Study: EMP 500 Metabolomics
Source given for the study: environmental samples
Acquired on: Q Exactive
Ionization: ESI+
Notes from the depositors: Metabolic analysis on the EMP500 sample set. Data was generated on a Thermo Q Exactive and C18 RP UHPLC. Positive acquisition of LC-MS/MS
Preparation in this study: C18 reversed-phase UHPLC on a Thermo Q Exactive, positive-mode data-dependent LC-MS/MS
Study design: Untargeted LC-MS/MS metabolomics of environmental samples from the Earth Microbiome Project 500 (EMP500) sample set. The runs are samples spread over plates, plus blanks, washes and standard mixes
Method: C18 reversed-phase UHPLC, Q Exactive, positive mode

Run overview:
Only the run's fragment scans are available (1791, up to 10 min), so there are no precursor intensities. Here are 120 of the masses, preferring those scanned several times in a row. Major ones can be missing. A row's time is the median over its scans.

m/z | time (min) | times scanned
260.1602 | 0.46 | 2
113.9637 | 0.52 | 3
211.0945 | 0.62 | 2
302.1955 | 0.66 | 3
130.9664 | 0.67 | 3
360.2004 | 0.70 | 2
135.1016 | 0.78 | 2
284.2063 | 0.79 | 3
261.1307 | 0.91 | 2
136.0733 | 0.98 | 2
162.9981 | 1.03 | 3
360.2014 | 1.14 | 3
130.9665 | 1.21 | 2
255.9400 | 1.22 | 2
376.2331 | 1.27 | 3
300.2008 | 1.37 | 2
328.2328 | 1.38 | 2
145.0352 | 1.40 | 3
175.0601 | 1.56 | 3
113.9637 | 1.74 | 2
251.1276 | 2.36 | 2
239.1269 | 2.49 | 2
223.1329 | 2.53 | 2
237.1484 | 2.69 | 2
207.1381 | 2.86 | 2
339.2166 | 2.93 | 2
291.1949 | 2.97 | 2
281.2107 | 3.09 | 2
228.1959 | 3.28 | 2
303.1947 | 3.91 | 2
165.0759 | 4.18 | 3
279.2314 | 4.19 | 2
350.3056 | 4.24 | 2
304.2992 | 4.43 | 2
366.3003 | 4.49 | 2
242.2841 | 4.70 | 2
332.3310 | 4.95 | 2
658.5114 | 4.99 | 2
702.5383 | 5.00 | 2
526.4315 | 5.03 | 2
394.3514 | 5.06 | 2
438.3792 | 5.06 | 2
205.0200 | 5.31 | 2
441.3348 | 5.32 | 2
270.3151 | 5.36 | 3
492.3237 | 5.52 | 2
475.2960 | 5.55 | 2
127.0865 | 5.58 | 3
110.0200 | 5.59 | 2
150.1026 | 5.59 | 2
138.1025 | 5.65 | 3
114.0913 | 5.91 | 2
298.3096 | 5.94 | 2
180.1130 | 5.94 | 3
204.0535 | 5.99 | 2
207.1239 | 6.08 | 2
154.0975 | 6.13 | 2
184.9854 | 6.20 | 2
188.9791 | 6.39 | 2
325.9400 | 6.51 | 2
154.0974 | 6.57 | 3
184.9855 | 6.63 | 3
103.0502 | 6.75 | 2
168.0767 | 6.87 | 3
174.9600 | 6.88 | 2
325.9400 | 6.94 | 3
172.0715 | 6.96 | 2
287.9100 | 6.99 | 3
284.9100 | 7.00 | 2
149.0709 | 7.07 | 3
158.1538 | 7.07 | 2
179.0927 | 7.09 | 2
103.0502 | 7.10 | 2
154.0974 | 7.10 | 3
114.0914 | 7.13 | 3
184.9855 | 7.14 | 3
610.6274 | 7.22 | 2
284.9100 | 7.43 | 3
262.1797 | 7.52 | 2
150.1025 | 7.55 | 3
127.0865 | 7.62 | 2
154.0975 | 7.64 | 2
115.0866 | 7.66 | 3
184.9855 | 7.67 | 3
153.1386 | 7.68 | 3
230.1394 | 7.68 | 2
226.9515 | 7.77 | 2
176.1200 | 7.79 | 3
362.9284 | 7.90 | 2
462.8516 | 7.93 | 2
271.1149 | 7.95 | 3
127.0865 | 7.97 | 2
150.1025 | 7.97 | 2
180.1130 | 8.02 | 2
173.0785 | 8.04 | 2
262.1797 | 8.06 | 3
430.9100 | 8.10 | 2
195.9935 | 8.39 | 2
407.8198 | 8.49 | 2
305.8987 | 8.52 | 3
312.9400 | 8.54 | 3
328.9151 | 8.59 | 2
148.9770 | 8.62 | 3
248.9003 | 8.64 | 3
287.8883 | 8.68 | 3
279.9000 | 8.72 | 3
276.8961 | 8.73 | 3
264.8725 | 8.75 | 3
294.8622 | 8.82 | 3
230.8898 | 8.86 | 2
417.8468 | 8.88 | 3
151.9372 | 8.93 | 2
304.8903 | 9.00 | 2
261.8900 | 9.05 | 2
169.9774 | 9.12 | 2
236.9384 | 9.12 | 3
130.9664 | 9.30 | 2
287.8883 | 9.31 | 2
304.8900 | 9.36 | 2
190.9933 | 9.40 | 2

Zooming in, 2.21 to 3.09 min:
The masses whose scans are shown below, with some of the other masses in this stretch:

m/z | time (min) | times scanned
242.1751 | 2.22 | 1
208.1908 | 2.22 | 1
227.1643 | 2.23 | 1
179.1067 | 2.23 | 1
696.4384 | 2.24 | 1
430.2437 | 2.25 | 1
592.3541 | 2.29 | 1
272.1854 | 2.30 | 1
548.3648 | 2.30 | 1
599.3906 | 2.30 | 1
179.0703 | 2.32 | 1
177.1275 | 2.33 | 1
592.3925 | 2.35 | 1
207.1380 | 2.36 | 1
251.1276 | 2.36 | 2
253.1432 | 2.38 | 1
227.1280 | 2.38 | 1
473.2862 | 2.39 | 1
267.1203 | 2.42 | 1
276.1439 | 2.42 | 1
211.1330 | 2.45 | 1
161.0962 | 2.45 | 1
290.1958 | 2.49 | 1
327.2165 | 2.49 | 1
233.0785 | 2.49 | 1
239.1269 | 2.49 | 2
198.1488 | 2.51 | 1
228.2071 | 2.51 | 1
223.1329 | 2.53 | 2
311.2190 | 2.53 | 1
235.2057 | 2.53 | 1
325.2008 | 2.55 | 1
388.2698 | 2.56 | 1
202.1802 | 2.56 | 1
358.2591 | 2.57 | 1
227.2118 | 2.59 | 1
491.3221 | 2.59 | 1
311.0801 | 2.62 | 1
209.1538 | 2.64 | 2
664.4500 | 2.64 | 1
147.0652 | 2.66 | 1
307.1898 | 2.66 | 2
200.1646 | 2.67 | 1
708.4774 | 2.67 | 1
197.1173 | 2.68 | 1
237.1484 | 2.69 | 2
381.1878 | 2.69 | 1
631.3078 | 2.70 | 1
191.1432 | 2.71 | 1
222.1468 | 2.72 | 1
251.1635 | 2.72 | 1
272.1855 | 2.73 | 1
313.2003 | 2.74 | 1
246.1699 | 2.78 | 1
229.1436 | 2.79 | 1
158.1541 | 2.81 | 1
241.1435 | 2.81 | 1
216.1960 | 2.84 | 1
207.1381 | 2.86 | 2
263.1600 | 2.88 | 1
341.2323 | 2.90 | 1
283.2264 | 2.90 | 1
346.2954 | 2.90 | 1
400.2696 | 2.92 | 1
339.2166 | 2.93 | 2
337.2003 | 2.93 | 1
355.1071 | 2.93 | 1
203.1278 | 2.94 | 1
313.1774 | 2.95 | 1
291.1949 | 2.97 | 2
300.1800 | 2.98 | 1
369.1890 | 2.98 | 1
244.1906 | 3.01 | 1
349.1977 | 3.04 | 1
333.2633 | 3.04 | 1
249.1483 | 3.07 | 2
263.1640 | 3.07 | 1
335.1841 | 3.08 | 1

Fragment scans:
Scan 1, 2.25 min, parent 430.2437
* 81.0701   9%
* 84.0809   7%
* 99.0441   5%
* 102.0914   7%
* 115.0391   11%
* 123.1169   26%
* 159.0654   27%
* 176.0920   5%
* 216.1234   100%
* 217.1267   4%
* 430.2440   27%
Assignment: The ion is C21H36NO8+. Class: Carboxylic acids and derivatives.
Peaks:
  m/z 430.2440 C21H36NO8+ (precursor)
  m/z 216.1234 C10H18NO4+
  m/z 176.0920 C7H14NO4+
  m/z 159.0654 C7H11O4+
  m/z 123.1169 C9H15+
  m/z 115.0391 C5H7O3+
  m/z 102.0914 C5H12NO+
  m/z 99.0441 C5H7O2+
  m/z 84.0809 C5H10N+
  m/z 81.0701 C6H9+

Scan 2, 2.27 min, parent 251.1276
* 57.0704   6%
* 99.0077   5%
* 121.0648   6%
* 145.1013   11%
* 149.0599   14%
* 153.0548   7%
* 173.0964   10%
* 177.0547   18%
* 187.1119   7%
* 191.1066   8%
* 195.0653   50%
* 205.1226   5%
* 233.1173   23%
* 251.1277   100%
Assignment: Likely formula C14H18O4 ([M+H]+, ion C14H19O4+).
Peaks:
  m/z 251.1277 C14H19O4+ (precursor)
  m/z 233.1173 C14H17O3+ (loss of H2O)
  m/z 205.1226 C13H17O2+ (loss of CH2O2)
  m/z 195.0653 C10H11O4+ (loss of C4H8)
  m/z 191.1066 C12H15O2+ (loss of C2H4O2)
  m/z 187.1119 C13H15O+ (loss of CH2O2 + H2O)
  m/z 177.0547 C10H9O3+ (loss of C4H10O)
  m/z 173.0964 C12H13O+ (loss of C2H6O3)
  m/z 153.0548 C8H9O3+ (loss of C6H10O)
  m/z 149.0599 C9H9O2+ (loss of C5H10O2)
  m/z 145.1013 C11H13+ (loss of C3H6O4)
  m/z 121.0648 C8H9O+ (loss of C6H10O3)
  m/z 99.0077 C4H3O3+ (loss of C10H16O)
  m/z 57.0704 C4H9+ (loss of C10H10O4)

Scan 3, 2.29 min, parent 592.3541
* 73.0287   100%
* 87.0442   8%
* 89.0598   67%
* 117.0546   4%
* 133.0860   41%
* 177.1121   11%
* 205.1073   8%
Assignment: Likely formula C25H50O14 ([M+NH4]+, ion C25H54NO14+). Class: Carboxylic acids and derivatives.
Peaks:
  m/z 205.1073 C9H17O5+
  m/z 177.1121 C8H17O4+
  m/z 133.0860 C6H13O3+
  m/z 117.0546 C5H9O3+
  m/z 89.0598 C4H9O2+
  m/z 87.0442 C4H7O2+
  m/z 73.0287 C3H5O2+
Candidates for C25H50O14 [M+NH4]+, with the chance of each:
  O=COCCOCCOCCOCCOCCOCCOCCOCCOCCOCCOCCOCCO (in silico) 0.19
  COC(=O)COCCOCCOCCOCCOCCOCCOCCOCCOCCOCCOCCO 0.05
  O=C(O)CCOCCOCCOCCOCCOCCOCCOCCOCCOCCOCCOCCO 0.04
  none of these 0.72

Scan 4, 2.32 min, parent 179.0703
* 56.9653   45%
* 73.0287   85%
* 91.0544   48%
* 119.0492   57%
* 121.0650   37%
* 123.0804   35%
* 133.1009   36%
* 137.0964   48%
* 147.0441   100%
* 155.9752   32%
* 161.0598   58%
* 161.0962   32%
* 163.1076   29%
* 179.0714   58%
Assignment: The ion is C10H11O3+.
Peaks:
  m/z 179.0714 C10H11O3+ (precursor)
  m/z 161.0598 C10H9O2+ (loss of H2O)
  m/z 147.0441 C9H7O2+ (loss of CH4O)
  m/z 123.0804 C8H11O+ (loss of C2O2)
  m/z 121.0650 C8H9O+ (loss of C2H2O2)
  m/z 119.0492 C8H7O+ (loss of C2H4O2)
  m/z 91.0544 C7H7+ (loss of C3H4O3)
  m/z 73.0287 C3H5O2+ (loss of C7H6O)

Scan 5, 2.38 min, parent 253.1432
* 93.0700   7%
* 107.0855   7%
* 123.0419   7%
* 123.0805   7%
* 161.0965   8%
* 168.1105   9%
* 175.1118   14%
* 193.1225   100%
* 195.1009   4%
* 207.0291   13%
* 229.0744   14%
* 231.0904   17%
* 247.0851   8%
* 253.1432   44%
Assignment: The ion is C14H21O4+.
Peaks:
  m/z 253.1432 C14H21O4+ (precursor)
  m/z 195.1009 C11H15O3+ (loss of C3H6O)
  m/z 193.1225 C12H17O2+ (loss of C2H4O2)
  m/z 175.1118 C12H15O+ (loss of C2H6O3)
  m/z 161.0965 C11H13O+ (loss of C3H8O3)
  m/z 123.0805 C8H11O+ (loss of C6H10O3)
  m/z 107.0855 C8H11+ (loss of C6H10O4)
  m/z 93.0700 C7H9+ (loss of C7H12O4)

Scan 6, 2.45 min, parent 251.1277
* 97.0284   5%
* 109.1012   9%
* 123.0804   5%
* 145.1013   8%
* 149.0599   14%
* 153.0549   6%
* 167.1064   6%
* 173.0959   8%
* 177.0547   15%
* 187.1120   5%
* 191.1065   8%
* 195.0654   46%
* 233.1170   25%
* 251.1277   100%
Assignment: Likely formula C14H18O4 ([M+H]+, ion C14H19O4+).
Peaks:
  m/z 251.1277 C14H19O4+ (precursor)
  m/z 233.1170 C14H17O3+ (loss of H2O)
  m/z 195.0654 C10H11O4+ (loss of C4H8)
  m/z 191.1065 C12H15O2+ (loss of C2H4O2)
  m/z 187.1120 C13H15O+ (loss of CH2O2 + H2O)
  m/z 177.0547 C10H9O3+ (loss of C4H10O)
  m/z 173.0959 C12H13O+ (loss of C2H6O3)
  m/z 167.1064 C10H15O2+ (loss of C4H4O2)
  m/z 153.0549 C8H9O3+ (loss of C6H10O)
  m/z 149.0599 C9H9O2+ (loss of C5H10O2)
  m/z 145.1013 C11H13+ (loss of C3H6O4)
  m/z 123.0804 C8H11O+ (loss of C6H8O3)
  m/z 109.1012 C8H13+ (loss of C6H6O4)
  m/z 97.0284 C5H5O2+ (loss of C9H14O2)

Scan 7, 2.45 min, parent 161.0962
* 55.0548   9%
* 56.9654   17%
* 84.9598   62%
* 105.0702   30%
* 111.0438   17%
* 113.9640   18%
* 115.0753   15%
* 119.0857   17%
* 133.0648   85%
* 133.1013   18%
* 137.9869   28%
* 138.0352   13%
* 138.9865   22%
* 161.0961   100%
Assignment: The ion is C11H13O+.

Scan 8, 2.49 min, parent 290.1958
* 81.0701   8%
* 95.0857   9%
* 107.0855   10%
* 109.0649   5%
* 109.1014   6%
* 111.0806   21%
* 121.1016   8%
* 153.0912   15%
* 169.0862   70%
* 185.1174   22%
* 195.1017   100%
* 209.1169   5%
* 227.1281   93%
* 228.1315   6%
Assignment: Likely formula C14H24O5 ([M+NH4]+, ion C14H28NO5+).
Peaks:
  m/z 227.1281 C12H19O4+
  m/z 209.1169 C12H17O3+
  m/z 195.1017 C11H15O3+
  m/z 185.1174 C10H17O3+ (loss of C4H11NO2)
  m/z 153.0912 C9H13O2+
  m/z 121.1016 C9H13+
  m/z 111.0806 C7H11O+ (loss of C7H17NO4)
  m/z 109.1014 C8H13+ (loss of C6H15NO5)
  m/z 109.0649 C7H9O+
  m/z 107.0855 C8H11+
  m/z 95.0857 C7H11+ (loss of C7H17NO5)
  m/z 81.0701 C6H9+

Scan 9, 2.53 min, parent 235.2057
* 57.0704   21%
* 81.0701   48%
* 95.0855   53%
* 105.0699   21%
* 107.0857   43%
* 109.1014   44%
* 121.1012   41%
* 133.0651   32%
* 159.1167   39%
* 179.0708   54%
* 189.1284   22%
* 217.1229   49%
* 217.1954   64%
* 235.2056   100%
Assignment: The ion is C16H27O+.
Peaks:
  m/z 235.2056 C16H27O+ (precursor)
  m/z 217.1954 C16H25+ (loss of H2O)
  m/z 121.1012 C9H13+ (loss of C7H14O)
  m/z 109.1014 C8H13+ (loss of C8H14O)
  m/z 107.0857 C8H11+ (loss of C8H16O)
  m/z 105.0699 C8H9+ (loss of C8H18O)
  m/z 95.0855 C7H11+ (loss of C9H16O)
  m/z 81.0701 C6H9+ (loss of C10H18O)
  m/z 57.0704 C4H9+ (loss of C12H18O)

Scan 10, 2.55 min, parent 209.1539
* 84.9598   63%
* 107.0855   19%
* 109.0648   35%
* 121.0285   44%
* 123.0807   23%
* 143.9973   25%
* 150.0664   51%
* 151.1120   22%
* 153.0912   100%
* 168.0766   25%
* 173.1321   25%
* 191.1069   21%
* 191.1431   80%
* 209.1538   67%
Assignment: The ion is C13H21O2+.
Peaks:
  m/z 209.1538 C13H21O2+ (precursor)
  m/z 191.1431 C13H19O+ (loss of H2O)
  m/z 173.1321 C13H17+ (loss of 2 H2O)
  m/z 153.0912 C9H13O2+ (loss of C4H8)
  m/z 151.1120 C10H15O+ (loss of C3H6O)
  m/z 123.0807 C8H11O+ (loss of C5H10O)
  m/z 109.0648 C7H9O+ (loss of C6H12O)
  m/z 107.0855 C8H11+ (loss of C5H10O2)
Candidates for C13H20O2 [M+H]+, with the chance of each:
  CC(=O)C=CC12OC1(C)CCCC2(C)C 0.07
  hydroxy-beta-ionone, CC(=O)C=CC1=C(C)CC(O)CC1(C)C 0.03
  none of these 0.90

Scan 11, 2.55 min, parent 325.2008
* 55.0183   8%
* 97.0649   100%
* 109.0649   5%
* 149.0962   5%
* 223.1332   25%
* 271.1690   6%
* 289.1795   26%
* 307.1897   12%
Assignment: The ion is C18H29O5+.
Peaks:
  m/z 307.1897 C18H27O4+ (loss of H2O)
  m/z 289.1795 C18H25O3+ (loss of 2 H2O)
  m/z 271.1690 C18H23O2+ (loss of 3 H2O)
  m/z 223.1332 C13H19O3+ (loss of C5H10O2)
  m/z 149.0962 C10H13O+ (loss of C8H16O4)
  m/z 109.0649 C7H9O+
  m/z 97.0649 C6H9O+
  m/z 55.0183 C3H3O+

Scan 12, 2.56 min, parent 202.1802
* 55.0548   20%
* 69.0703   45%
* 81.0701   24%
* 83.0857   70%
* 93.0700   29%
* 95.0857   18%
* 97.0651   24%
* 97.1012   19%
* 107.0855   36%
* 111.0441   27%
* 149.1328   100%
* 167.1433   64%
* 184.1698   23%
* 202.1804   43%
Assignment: The ion is C11H24NO2+.
Peaks:
  m/z 202.1804 C11H24NO2+ (precursor)
  m/z 184.1698 C11H22NO+ (loss of H2O)
  m/z 167.1433 C11H19O+ (loss of H2O + NH3)
  m/z 149.1328 C11H17+ (loss of 2 H2O + NH3)
  m/z 107.0855 C8H11+
  m/z 97.1012 C7H13+ (loss of C4H11NO2)
  m/z 97.0651 C6H9O+
  m/z 95.0857 C7H11+
  m/z 93.0700 C7H9+
  m/z 83.0857 C6H11+ (loss of C5H13NO2)
  m/z 81.0701 C6H9+
  m/z 69.0703 C5H9+ (loss of C6H15NO2)
  m/z 55.0548 C4H7+ (loss of C7H17NO2)

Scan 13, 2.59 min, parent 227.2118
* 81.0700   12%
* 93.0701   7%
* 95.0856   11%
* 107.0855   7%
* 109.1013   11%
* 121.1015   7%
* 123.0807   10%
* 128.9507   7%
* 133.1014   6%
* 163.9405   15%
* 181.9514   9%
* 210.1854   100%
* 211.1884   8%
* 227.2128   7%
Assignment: The ion is C13H27N2O+.
Peaks:
  m/z 227.2128 C13H27N2O+ (precursor)
  m/z 210.1854 C13H24NO+ (loss of NH3)
  m/z 123.0807 C8H11O+
  m/z 121.1015 C9H13+
  m/z 109.1013 C8H13+ (loss of C5H14N2O)
  m/z 107.0855 C8H11+
  m/z 95.0856 C7H11+ (loss of C6H16N2O)
  m/z 93.0701 C7H9+
  m/z 81.0700 C6H9+ (loss of C7H18N2O)

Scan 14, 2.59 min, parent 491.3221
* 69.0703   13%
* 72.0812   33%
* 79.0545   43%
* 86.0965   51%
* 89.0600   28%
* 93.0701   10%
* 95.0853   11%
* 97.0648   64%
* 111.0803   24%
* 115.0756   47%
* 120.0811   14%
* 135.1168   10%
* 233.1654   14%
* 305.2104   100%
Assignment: Likely formula C26H42N4O5 ([M+H]+, ion C26H43N4O5+). Class: Polypeptides. This scan alone may not settle the call.
Peaks:
  m/z 305.2104 C19H29O3+ (loss of C7H14N4O2)
  m/z 233.1654 C14H21N2O+
  m/z 135.1168 C10H15+
  m/z 120.0811 C8H10N+
  m/z 115.0756 C6H11O2+
  m/z 111.0803 C7H11O+
  m/z 97.0648 C6H9O+
  m/z 95.0853 C7H11+
  m/z 93.0701 C7H9+
  m/z 86.0965 C5H12N+
  m/z 79.0545 C6H7+
  m/z 72.0812 C4H10N+
  m/z 69.0703 C5H9+
Candidates for C26H42N4O5 [M+H]+, with the chance of each:
  CC(C)CC(N)C(=O)NC(CC(C)C)C(=O)NC(C(=O)NC(Cc1ccccc1)C(=O)O)C(C)C 0.10
  CCC(C)C(NC(=O)C(N)CC(C)C)C(=O)NC(C(=O)NC(Cc1ccccc1)C(=O)O)C(C)C (in silico) 0.03
  none of these 0.87

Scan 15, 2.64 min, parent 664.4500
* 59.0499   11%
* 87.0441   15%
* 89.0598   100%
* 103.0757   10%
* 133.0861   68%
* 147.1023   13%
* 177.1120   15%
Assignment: Likely formula C30H62O14 ([M+NH4]+, ion C30H66NO14+). Class: Organooxygen compounds.
Peaks:
  m/z 177.1120 C8H17O4+
  m/z 147.1023 C7H15O3+
  m/z 133.0861 C6H13O3+
  m/z 103.0757 C5H11O2+
  m/z 89.0598 C4H9O2+
  m/z 87.0441 C4H7O2+
  m/z 59.0499 C3H7O+

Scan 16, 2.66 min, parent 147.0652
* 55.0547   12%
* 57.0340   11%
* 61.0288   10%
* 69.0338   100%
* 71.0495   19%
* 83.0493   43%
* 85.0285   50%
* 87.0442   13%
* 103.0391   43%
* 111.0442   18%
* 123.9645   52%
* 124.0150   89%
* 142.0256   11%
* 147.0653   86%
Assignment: The ion is C6H11O4+.
Peaks:
  m/z 147.0653 C6H11O4+ (precursor)
  m/z 111.0442 C6H7O2+ (loss of 2 H2O)
  m/z 103.0391 C4H7O3+ (loss of C2H4O)
  m/z 87.0442 C4H7O2+ (loss of C2H4O2)
  m/z 85.0285 C4H5O2+ (loss of C2H6O2)
  m/z 83.0493 C5H7O+ (loss of CH2O2 + H2O)
  m/z 71.0495 C4H7O+ (loss of C2H4O3)
  m/z 69.0338 C4H5O+ (loss of C2H6O3)
  m/z 61.0288 C2H5O2+ (loss of C4H6O2)
  m/z 57.0340 C3H5O+ (loss of C3H6O3)
  m/z 55.0547 C4H7+ (loss of C2H4O4)
Candidates, with the chance of each:
  Isosorbide, OC1COC2C(O)COC12 as [M+H]+ 0.21
  1,5-anhydro-glucitol, OCC1OCC(O)C(O)C1O as [M+H-H2O]+ 0.08
  Arabino-2-deoxyhexose, OCC1OC(O)CC(O)C1O as [M+H-H2O]+ 0.07
  2-[(1R)-1,2-dihydroxyethyl]oxolane-3,4-diol, OCC(O)C1OCC(O)C1O as [M+H-H2O]+ 0.05
  5-[(1R)-1,2-dihydroxyethyl]oxolane-2,4-diol, OCC(O)C1OC(O)CC1O as [M+H-H2O]+ 0.03
  none of these 0.56

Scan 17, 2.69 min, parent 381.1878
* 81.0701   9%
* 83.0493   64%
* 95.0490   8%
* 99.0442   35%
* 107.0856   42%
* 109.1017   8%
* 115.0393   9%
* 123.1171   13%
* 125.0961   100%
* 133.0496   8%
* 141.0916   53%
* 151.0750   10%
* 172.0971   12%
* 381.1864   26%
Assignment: Best ion formula, uncertain: C18H30NaO7+. This ion alone may not settle the call.
Peaks:
  m/z 381.1864 C18H30NaO7+ (precursor)
  m/z 151.0750 C9H11O2+
  m/z 141.0916 C8H13O2+
  m/z 133.0496 C5H9O4+
  m/z 125.0961 C8H13O+
  m/z 123.1171 C9H15+
  m/z 115.0393 C5H7O3+
  m/z 109.1017 C8H13+
  m/z 107.0856 C8H11+
  m/z 99.0442 C5H7O2+
  m/z 95.0490 C6H7O+
  m/z 83.0493 C5H7O+
  m/z 81.0701 C6H9+

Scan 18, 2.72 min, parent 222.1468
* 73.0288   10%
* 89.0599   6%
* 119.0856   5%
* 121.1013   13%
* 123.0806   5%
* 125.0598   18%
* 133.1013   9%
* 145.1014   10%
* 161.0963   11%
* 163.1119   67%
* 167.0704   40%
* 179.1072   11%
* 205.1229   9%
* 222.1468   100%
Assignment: The ion is C11H21NNaO2+. This ion alone may not settle the call.
Peaks:
  m/z 222.1468 C11H21NNaO2+ (precursor)
  m/z 163.1119 C11H15O+
  m/z 145.1014 C11H13+
  m/z 133.1013 C10H13+
  m/z 125.0598 C7H9O2+
  m/z 123.0806 C8H11O+
  m/z 121.1013 C9H13+
  m/z 119.0856 C9H11+
  m/z 73.0288 C3H5O2+ (loss of C8H16NNa)

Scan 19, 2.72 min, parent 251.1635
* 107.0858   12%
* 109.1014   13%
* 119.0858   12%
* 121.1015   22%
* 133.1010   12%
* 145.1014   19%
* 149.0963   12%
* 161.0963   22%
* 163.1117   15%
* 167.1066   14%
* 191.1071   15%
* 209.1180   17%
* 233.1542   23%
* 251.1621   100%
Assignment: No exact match. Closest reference: 2-Methyl-6-methylidene-9-propan-2-yl-11-oxatricyclo[6.2.1.01,5]undecan-8-ol, C=C1CC2(O)OC3(CC2C(C)C)C(C)CCC13 ([M+H-H2O]+ 219.1743), shifted by +31.9898 (+O2). (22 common, 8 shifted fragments) Ion formula C15H23O3+. The link is tentative.
Peaks:
  m/z 251.1621 C15H23O3+ (precursor)
  m/z 233.1542 C15H21O2+ (loss of H2O)
  m/z 209.1180 C12H17O3+ (loss of C3H6)
  m/z 191.1071 C12H15O2+ (loss of C3H8O)
  m/z 167.1066 C10H15O2+ (loss of C5H8O)
  m/z 163.1117 C11H15O+ (loss of C4H8O2)
  m/z 149.0963 C10H13O+ (loss of C5H10O2)
  m/z 145.1014 C11H13+ (loss of C4H10O3)
  m/z 133.1010 C10H13+ (loss of C5H10O3)
  m/z 121.1015 C9H13+ (loss of C6H10O3)
  m/z 119.0858 C9H11+ (loss of C6H12O3)
  m/z 109.1014 C8H13+ (loss of C7H10O3)
  m/z 107.0858 C8H11+ (loss of C7H12O3)

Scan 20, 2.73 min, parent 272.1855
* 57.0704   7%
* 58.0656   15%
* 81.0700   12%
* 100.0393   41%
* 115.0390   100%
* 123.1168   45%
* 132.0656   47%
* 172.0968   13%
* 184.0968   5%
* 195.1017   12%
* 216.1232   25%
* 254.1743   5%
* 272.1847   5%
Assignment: Likely formula C14H25NO4 ([M+H]+, ion C14H26NO4+).
Peaks:
  m/z 272.1847 C14H26NO4+ (precursor)
  m/z 254.1743 C14H24NO3+ (loss of H2O)
  m/z 216.1232 C10H18NO4+ (loss of C4H8)
  m/z 195.1017 C11H15O3+
  m/z 184.0968 C9H14NO3+ (loss of C5H12O)
  m/z 172.0968 C8H14NO3+ (loss of C6H12O)
  m/z 132.0656 C5H10NO3+ (loss of C9H16O)
  m/z 123.1168 C9H15+ (loss of C5H11NO4)
  m/z 115.0390 C5H7O3+ (loss of C9H19NO)
  m/z 100.0393 C4H6NO2+ (loss of C10H20O2)
  m/z 81.0700 C6H9+ (loss of C8H17NO4)
  m/z 58.0656 C3H8N+
  m/z 57.0704 C4H9+
Candidates for C14H25NO4 [M+H]+, with the chance of each:
  COC(=O)CCC(=O)N1C(C)(C)CC(O)CC1(C)C (in silico) 0.18
  COC(=O)CCC(=O)OC1CC(C)(C)NC(C)(C)C1 0.03
  none of these 0.79

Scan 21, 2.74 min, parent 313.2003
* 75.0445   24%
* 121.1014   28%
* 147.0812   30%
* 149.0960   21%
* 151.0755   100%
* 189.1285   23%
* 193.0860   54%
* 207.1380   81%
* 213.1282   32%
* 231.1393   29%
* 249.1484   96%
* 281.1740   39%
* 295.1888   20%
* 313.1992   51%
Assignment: Precursor loses CH4O to 281.1740. Ranked ion formulas (unconfirmed): C17H29O5+ 0.87. Assuming C17H29O5+: fragment formulas: 281.1740 C16H25O4+, 249.1484 C15H21O3+, 213.1282 C15H17O+, 207.1380 C13H19O2+, 151.0755 C9H11O2+, 149.0960 C10H13O+, 147.0812 C10H11O+, 121.1014 C9H13+, 75.0445 C3H7O2+.

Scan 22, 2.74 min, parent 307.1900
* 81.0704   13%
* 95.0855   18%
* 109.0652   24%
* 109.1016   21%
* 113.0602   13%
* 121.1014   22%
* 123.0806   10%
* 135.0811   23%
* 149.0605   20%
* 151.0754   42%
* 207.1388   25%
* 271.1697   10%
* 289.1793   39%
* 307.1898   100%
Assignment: The ion is C18H27O4+.
Peaks:
  m/z 307.1898 C18H27O4+ (precursor)
  m/z 289.1793 C18H25O3+ (loss of H2O)
  m/z 271.1697 C18H23O2+ (loss of 2 H2O)
  m/z 207.1388 C13H19O2+ (loss of C5H8O2)
  m/z 151.0754 C9H11O2+ (loss of C9H16O2)
  m/z 149.0605 C9H9O2+ (loss of C9H18O2)
  m/z 135.0811 C9H11O+ (loss of C9H16O3)
  m/z 123.0806 C8H11O+ (loss of C10H16O3)
  m/z 121.1014 C9H13+ (loss of C9H14O4)
  m/z 113.0602 C6H9O2+ (loss of C12H18O2)
  m/z 109.1016 C8H13+ (loss of C10H14O4)
  m/z 109.0652 C7H9O+ (loss of C11H18O3)
  m/z 95.0855 C7H11+
  m/z 81.0704 C6H9+

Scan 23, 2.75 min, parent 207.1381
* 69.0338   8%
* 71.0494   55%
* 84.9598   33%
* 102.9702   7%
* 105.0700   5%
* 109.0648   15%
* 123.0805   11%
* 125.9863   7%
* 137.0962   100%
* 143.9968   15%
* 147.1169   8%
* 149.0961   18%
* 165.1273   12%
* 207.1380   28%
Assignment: The ion is C13H19O2+.
Peaks:
  m/z 207.1380 C13H19O2+ (precursor)
  m/z 165.1273 C11H17O+ (loss of C2H2O)
  m/z 149.0961 C10H13O+ (loss of C3H6O)
  m/z 147.1169 C11H15+ (loss of C2H4O2)
  m/z 137.0962 C9H13O+ (loss of C4H6O)
  m/z 123.0805 C8H11O+ (loss of C5H8O)
  m/z 109.0648 C7H9O+ (loss of C6H10O)
  m/z 105.0700 C8H9+ (loss of C5H10O2)
  m/z 71.0494 C4H7O+ (loss of C9H12O)
  m/z 69.0338 C4H5O+ (loss of C9H14O)

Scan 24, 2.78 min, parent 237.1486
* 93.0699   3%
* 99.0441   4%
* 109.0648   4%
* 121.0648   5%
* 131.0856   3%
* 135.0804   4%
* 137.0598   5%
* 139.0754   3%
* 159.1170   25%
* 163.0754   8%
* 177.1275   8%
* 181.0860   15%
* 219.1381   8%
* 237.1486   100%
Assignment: The ion is C14H21O3+.
Peaks:
  m/z 237.1486 C14H21O3+ (precursor)
  m/z 219.1381 C14H19O2+ (loss of H2O)
  m/z 181.0860 C10H13O3+ (loss of C4H8)
  m/z 177.1275 C12H17O+ (loss of C2H4O2)
  m/z 163.0754 C10H11O2+ (loss of C4H10O)
  m/z 159.1170 C12H15+ (loss of C2H6O3)
  m/z 139.0754 C8H11O2+ (loss of C6H10O)
  m/z 137.0598 C8H9O2+ (loss of C6H12O)
  m/z 135.0804 C9H11O+ (loss of C5H10O2)
  m/z 131.0856 C10H11+ (loss of C4H10O3)
  m/z 121.0648 C8H9O+ (loss of C6H12O2)
  m/z 109.0648 C7H9O+ (loss of C7H12O2)
  m/z 99.0441 C5H7O2+ (loss of C9H14O)
  m/z 93.0699 C7H9+ (loss of C7H12O3)

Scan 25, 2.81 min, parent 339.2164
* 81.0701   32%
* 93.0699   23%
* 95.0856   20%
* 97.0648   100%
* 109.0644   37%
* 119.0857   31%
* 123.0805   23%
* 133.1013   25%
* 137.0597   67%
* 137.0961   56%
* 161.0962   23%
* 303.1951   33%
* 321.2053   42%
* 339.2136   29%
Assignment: The ion is C19H31O5+.
Peaks:
  m/z 339.2136 C19H31O5+ (precursor)
  m/z 321.2053 C19H29O4+ (loss of H2O)
  m/z 303.1951 C19H27O3+ (loss of 2 H2O)
  m/z 161.0962 C11H13O+ (loss of C8H18O4)
  m/z 137.0961 C9H13O+
  m/z 137.0597 C8H9O2+
  m/z 133.1013 C10H13+
  m/z 123.0805 C8H11O+
  m/z 119.0857 C9H11+
  m/z 109.0644 C7H9O+
  m/z 97.0648 C6H9O+
  m/z 95.0856 C7H11+
  m/z 93.0699 C7H9+
  m/z 81.0701 C6H9+

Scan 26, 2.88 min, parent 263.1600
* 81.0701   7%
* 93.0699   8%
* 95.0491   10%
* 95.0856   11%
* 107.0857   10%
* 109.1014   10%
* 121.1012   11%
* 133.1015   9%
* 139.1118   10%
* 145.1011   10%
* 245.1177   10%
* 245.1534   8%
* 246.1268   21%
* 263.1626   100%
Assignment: Low-mass fragments fit 139.1118 C9H15O+, 121.1012 C9H13+, 107.0857 C8H11+, 95.0856 C7H11+, 95.0491 C6H7O+, 93.0699 C7H9+, 81.0701 C6H9+.

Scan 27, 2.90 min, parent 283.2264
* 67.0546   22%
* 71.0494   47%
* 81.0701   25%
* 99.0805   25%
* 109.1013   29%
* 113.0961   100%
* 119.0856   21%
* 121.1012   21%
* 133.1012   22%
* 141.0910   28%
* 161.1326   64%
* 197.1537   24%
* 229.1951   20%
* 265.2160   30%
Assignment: Best ion formula, uncertain: C17H31O3+.
Peaks:
  m/z 265.2160 C17H29O2+ (loss of H2O)
  m/z 229.1951 C17H25+ (loss of 3 H2O)
  m/z 197.1537 C12H21O2+ (loss of C5H10O)
  m/z 141.0910 C8H13O2+ (loss of C9H18O)
  m/z 133.1012 C10H13+
  m/z 121.1012 C9H13+ (loss of C8H18O3)
  m/z 119.0856 C9H11+
  m/z 113.0961 C7H13O+ (loss of C10H18O2)
  m/z 109.1013 C8H13+ (loss of C9H18O3)
  m/z 99.0805 C6H11O+ (loss of C11H20O2)
  m/z 81.0701 C6H9+
  m/z 71.0494 C4H7O+
  m/z 67.0546 C5H7+

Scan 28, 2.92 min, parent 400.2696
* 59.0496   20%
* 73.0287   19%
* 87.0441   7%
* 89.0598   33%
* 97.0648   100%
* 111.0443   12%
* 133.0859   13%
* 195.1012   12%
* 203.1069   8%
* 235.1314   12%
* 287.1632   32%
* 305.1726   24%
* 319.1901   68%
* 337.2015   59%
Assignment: Likely formula C21H34O6 ([M+NH4]+, ion C21H38NO6+).
Peaks:
  m/z 337.2015 C19H29O5+
  m/z 319.1901 C19H27O4+
  m/z 287.1632 C18H23O3+
  m/z 203.1069 C13H15O2+
  m/z 195.1012 C11H15O3+
  m/z 111.0443 C6H7O2+
  m/z 97.0648 C6H9O+
  m/z 87.0441 C4H7O2+
  m/z 73.0287 C3H5O2+
  m/z 59.0496 C3H7O+

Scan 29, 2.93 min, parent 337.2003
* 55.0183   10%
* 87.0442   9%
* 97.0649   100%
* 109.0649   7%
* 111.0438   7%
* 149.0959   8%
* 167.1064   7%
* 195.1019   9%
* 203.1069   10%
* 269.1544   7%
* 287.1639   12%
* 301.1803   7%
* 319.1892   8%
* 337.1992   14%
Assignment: The ion is C19H29O5+.
Peaks:
  m/z 337.1992 C19H29O5+ (precursor)
  m/z 301.1803 C19H25O3+ (loss of 2 H2O)
  m/z 287.1639 C18H23O3+
  m/z 269.1544 C18H21O2+
  m/z 203.1069 C13H15O2+ (loss of C6H14O3)
  m/z 195.1019 C11H15O3+ (loss of C8H14O2)
  m/z 167.1064 C10H15O2+ (loss of C9H14O3)
  m/z 149.0959 C10H13O+ (loss of C9H16O4)
  m/z 111.0438 C6H7O2+
  m/z 109.0649 C7H9O+
  m/z 97.0649 C6H9O+
  m/z 87.0442 C4H7O2+
  m/z 55.0183 C3H3O+

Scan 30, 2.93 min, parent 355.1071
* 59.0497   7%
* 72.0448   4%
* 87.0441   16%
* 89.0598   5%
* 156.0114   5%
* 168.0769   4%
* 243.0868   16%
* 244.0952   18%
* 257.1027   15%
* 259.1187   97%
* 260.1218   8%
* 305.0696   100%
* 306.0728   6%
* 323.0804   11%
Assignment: Likely formula C14H18N4O5S ([M+H]+, ion C14H19N4O5S+).
Peaks:
  m/z 323.0804 C13H15N4O4S+ (loss of CH4O)
  m/z 305.0696 C13H13N4O3S+
  m/z 259.1187 C13H15N4O2+ (loss of CH4O3S)
  m/z 257.1027 C13H13N4O2+
  m/z 244.0952 C12H12N4O2+•
  m/z 243.0868 C12H11N4O2+
  m/z 168.0769 C7H10N3O2+ (loss of C7H9NO3S)
  m/z 156.0114 C6H6NO2S+ (loss of C8H13N3O3)
  m/z 89.0598 C4H9O2+
  m/z 87.0441 C4H7O2+
  m/z 72.0448 C3H6NO+
  m/z 59.0497 C3H7O+

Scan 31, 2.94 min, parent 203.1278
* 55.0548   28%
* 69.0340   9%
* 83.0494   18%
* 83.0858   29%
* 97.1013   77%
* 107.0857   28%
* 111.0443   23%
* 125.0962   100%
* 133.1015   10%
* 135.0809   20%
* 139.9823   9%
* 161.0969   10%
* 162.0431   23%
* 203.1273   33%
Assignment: Level 3: related to the [M+H]+ ion of Azelaic acid, O=C(O)CCCCCCCC(=O)O, with +CH2 (+14.0157 Da). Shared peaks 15, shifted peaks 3. Formula C10H18O4, [M+H]+. Likely change: one more CH2 (methylated form or homolog). Treat the relationship as a lead only.
Peaks:
  m/z 203.1273 C10H19O4+ (precursor)
  m/z 135.0809 C9H11O+
  m/z 125.0962 C8H13O+ (loss of C2H6O3)
  m/z 107.0857 C8H11+
  m/z 97.1013 C7H13+ (loss of C3H6O4)
  m/z 83.0858 C6H11+ (loss of C4H8O4)
  m/z 83.0494 C5H7O+ (loss of C5H12O3)
  m/z 69.0340 C4H5O+ (loss of C6H14O3)
  m/z 55.0548 C4H7+ (loss of C6H12O4)

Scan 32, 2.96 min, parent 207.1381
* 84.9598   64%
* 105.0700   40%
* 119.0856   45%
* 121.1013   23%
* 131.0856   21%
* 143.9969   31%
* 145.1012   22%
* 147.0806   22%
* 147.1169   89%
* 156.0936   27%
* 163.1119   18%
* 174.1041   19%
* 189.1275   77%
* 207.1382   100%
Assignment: The ion is C13H19O2+.
Peaks:
  m/z 207.1382 C13H19O2+ (precursor)
  m/z 189.1275 C13H17O+ (loss of H2O)
  m/z 174.1041 C12H14O+•
  m/z 163.1119 C11H15O+ (loss of C2H4O)
  m/z 156.0936 C12H12+•
  m/z 147.1169 C11H15+ (loss of C2H4O2)
  m/z 147.0806 C10H11O+ (loss of C3H8O)
  m/z 145.1012 C11H13+ (loss of C2H6O2)
  m/z 131.0856 C10H11+ (loss of C3H8O2)
  m/z 121.1013 C9H13+ (loss of C4H6O2)
  m/z 119.0856 C9H11+ (loss of C4H8O2)
  m/z 105.0700 C8H9+ (loss of C5H10O2)

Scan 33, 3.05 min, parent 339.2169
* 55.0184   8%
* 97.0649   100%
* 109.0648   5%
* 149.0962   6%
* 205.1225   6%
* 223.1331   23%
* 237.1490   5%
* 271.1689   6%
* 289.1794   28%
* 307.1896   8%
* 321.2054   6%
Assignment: The ion is C19H31O5+.
Peaks:
  m/z 321.2054 C19H29O4+ (loss of H2O)
  m/z 307.1896 C18H27O4+ (loss of CH4O)
  m/z 289.1794 C18H25O3+
  m/z 271.1689 C18H23O2+
  m/z 237.1490 C14H21O3+ (loss of C5H10O2)
  m/z 223.1331 C13H19O3+ (loss of C6H12O2)
  m/z 205.1225 C13H17O2+ (loss of C6H14O3)
  m/z 149.0962 C10H13O+ (loss of C9H18O4)
  m/z 109.0648 C7H9O+
  m/z 97.0649 C6H9O+
  m/z 55.0184 C3H3O+

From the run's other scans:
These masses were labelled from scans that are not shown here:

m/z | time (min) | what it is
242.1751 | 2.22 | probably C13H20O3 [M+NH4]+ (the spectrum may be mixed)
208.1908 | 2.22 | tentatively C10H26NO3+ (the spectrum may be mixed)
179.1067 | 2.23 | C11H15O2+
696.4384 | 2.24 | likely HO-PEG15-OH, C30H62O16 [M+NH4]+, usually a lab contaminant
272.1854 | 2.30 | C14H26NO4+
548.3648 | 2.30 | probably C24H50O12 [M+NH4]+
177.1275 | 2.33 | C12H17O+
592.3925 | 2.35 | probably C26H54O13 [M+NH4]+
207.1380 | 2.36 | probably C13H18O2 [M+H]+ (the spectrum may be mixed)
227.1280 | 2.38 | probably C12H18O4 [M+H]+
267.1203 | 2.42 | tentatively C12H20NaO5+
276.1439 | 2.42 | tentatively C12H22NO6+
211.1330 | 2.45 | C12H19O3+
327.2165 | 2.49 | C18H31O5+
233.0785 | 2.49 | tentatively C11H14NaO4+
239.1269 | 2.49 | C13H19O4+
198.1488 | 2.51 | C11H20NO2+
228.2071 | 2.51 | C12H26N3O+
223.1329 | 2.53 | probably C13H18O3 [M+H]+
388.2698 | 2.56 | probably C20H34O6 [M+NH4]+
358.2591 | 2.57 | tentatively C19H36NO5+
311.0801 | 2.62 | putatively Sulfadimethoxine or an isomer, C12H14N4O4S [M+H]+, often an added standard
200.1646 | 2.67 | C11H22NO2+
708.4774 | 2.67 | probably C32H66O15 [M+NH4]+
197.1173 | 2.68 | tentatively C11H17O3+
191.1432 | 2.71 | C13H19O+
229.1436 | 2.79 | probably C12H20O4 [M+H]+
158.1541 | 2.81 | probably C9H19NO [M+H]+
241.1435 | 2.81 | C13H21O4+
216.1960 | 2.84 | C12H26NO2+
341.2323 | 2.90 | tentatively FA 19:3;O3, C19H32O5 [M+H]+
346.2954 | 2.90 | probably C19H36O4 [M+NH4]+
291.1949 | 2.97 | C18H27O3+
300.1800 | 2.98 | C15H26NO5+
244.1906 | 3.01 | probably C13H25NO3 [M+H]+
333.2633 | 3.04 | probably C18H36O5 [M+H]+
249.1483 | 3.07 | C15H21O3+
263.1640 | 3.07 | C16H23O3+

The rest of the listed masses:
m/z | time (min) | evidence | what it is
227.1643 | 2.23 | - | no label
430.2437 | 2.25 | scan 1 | C21H36NO8+
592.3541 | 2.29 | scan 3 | probably C25H50O14 [M+NH4]+
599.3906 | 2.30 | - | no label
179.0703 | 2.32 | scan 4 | C10H11O3+
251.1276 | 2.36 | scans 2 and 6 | probably C14H18O4 [M+H]+
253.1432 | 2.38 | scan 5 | C14H21O4+
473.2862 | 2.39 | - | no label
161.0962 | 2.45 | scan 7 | probably C11H13O+
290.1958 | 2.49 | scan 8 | probably C14H24O5 [M+NH4]+
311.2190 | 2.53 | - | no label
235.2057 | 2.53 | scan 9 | C16H27O+
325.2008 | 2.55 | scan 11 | C18H29O5+
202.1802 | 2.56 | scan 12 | C11H24NO2+
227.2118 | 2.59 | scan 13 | C13H27N2O+
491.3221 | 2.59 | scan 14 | probably C26H42N4O5 [M+H]+
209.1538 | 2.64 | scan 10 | C13H21O2+
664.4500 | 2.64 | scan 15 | probably C30H62O14 [M+NH4]+
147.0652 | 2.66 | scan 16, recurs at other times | C6H11O4+ (perhaps background, or a peak's tail)
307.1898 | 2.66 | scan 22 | C18H27O4+
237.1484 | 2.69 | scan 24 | C14H21O3+
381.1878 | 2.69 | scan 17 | tentatively C18H30NaO7+
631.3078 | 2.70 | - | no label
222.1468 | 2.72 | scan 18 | probably C11H21NNaO2+
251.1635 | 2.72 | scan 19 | C15H23O3+
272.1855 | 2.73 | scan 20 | probably C14H25NO4 [M+H]+
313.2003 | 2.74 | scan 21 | no label
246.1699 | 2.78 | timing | probably [M+NH4]+ of the molecule that gives 229.1436 (C12H20O4)
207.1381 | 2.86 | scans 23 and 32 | C13H19O2+
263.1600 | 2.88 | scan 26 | no label
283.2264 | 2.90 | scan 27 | tentatively C17H31O3+
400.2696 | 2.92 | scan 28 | probably C21H34O6 [M+NH4]+
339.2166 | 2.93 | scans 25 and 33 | C19H31O5+
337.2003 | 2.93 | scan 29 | C19H29O5+
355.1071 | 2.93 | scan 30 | probably C14H18N4O5S [M+H]+
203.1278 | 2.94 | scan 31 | probably C10H18O4 [M+H]+
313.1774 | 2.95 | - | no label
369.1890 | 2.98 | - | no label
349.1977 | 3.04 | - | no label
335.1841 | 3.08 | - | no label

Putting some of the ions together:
- At 2.79 min, 2 masses probably come from one molecule, C12H20O4: 229.1436 [M+H]+ and 246.1699 [M+NH4]+.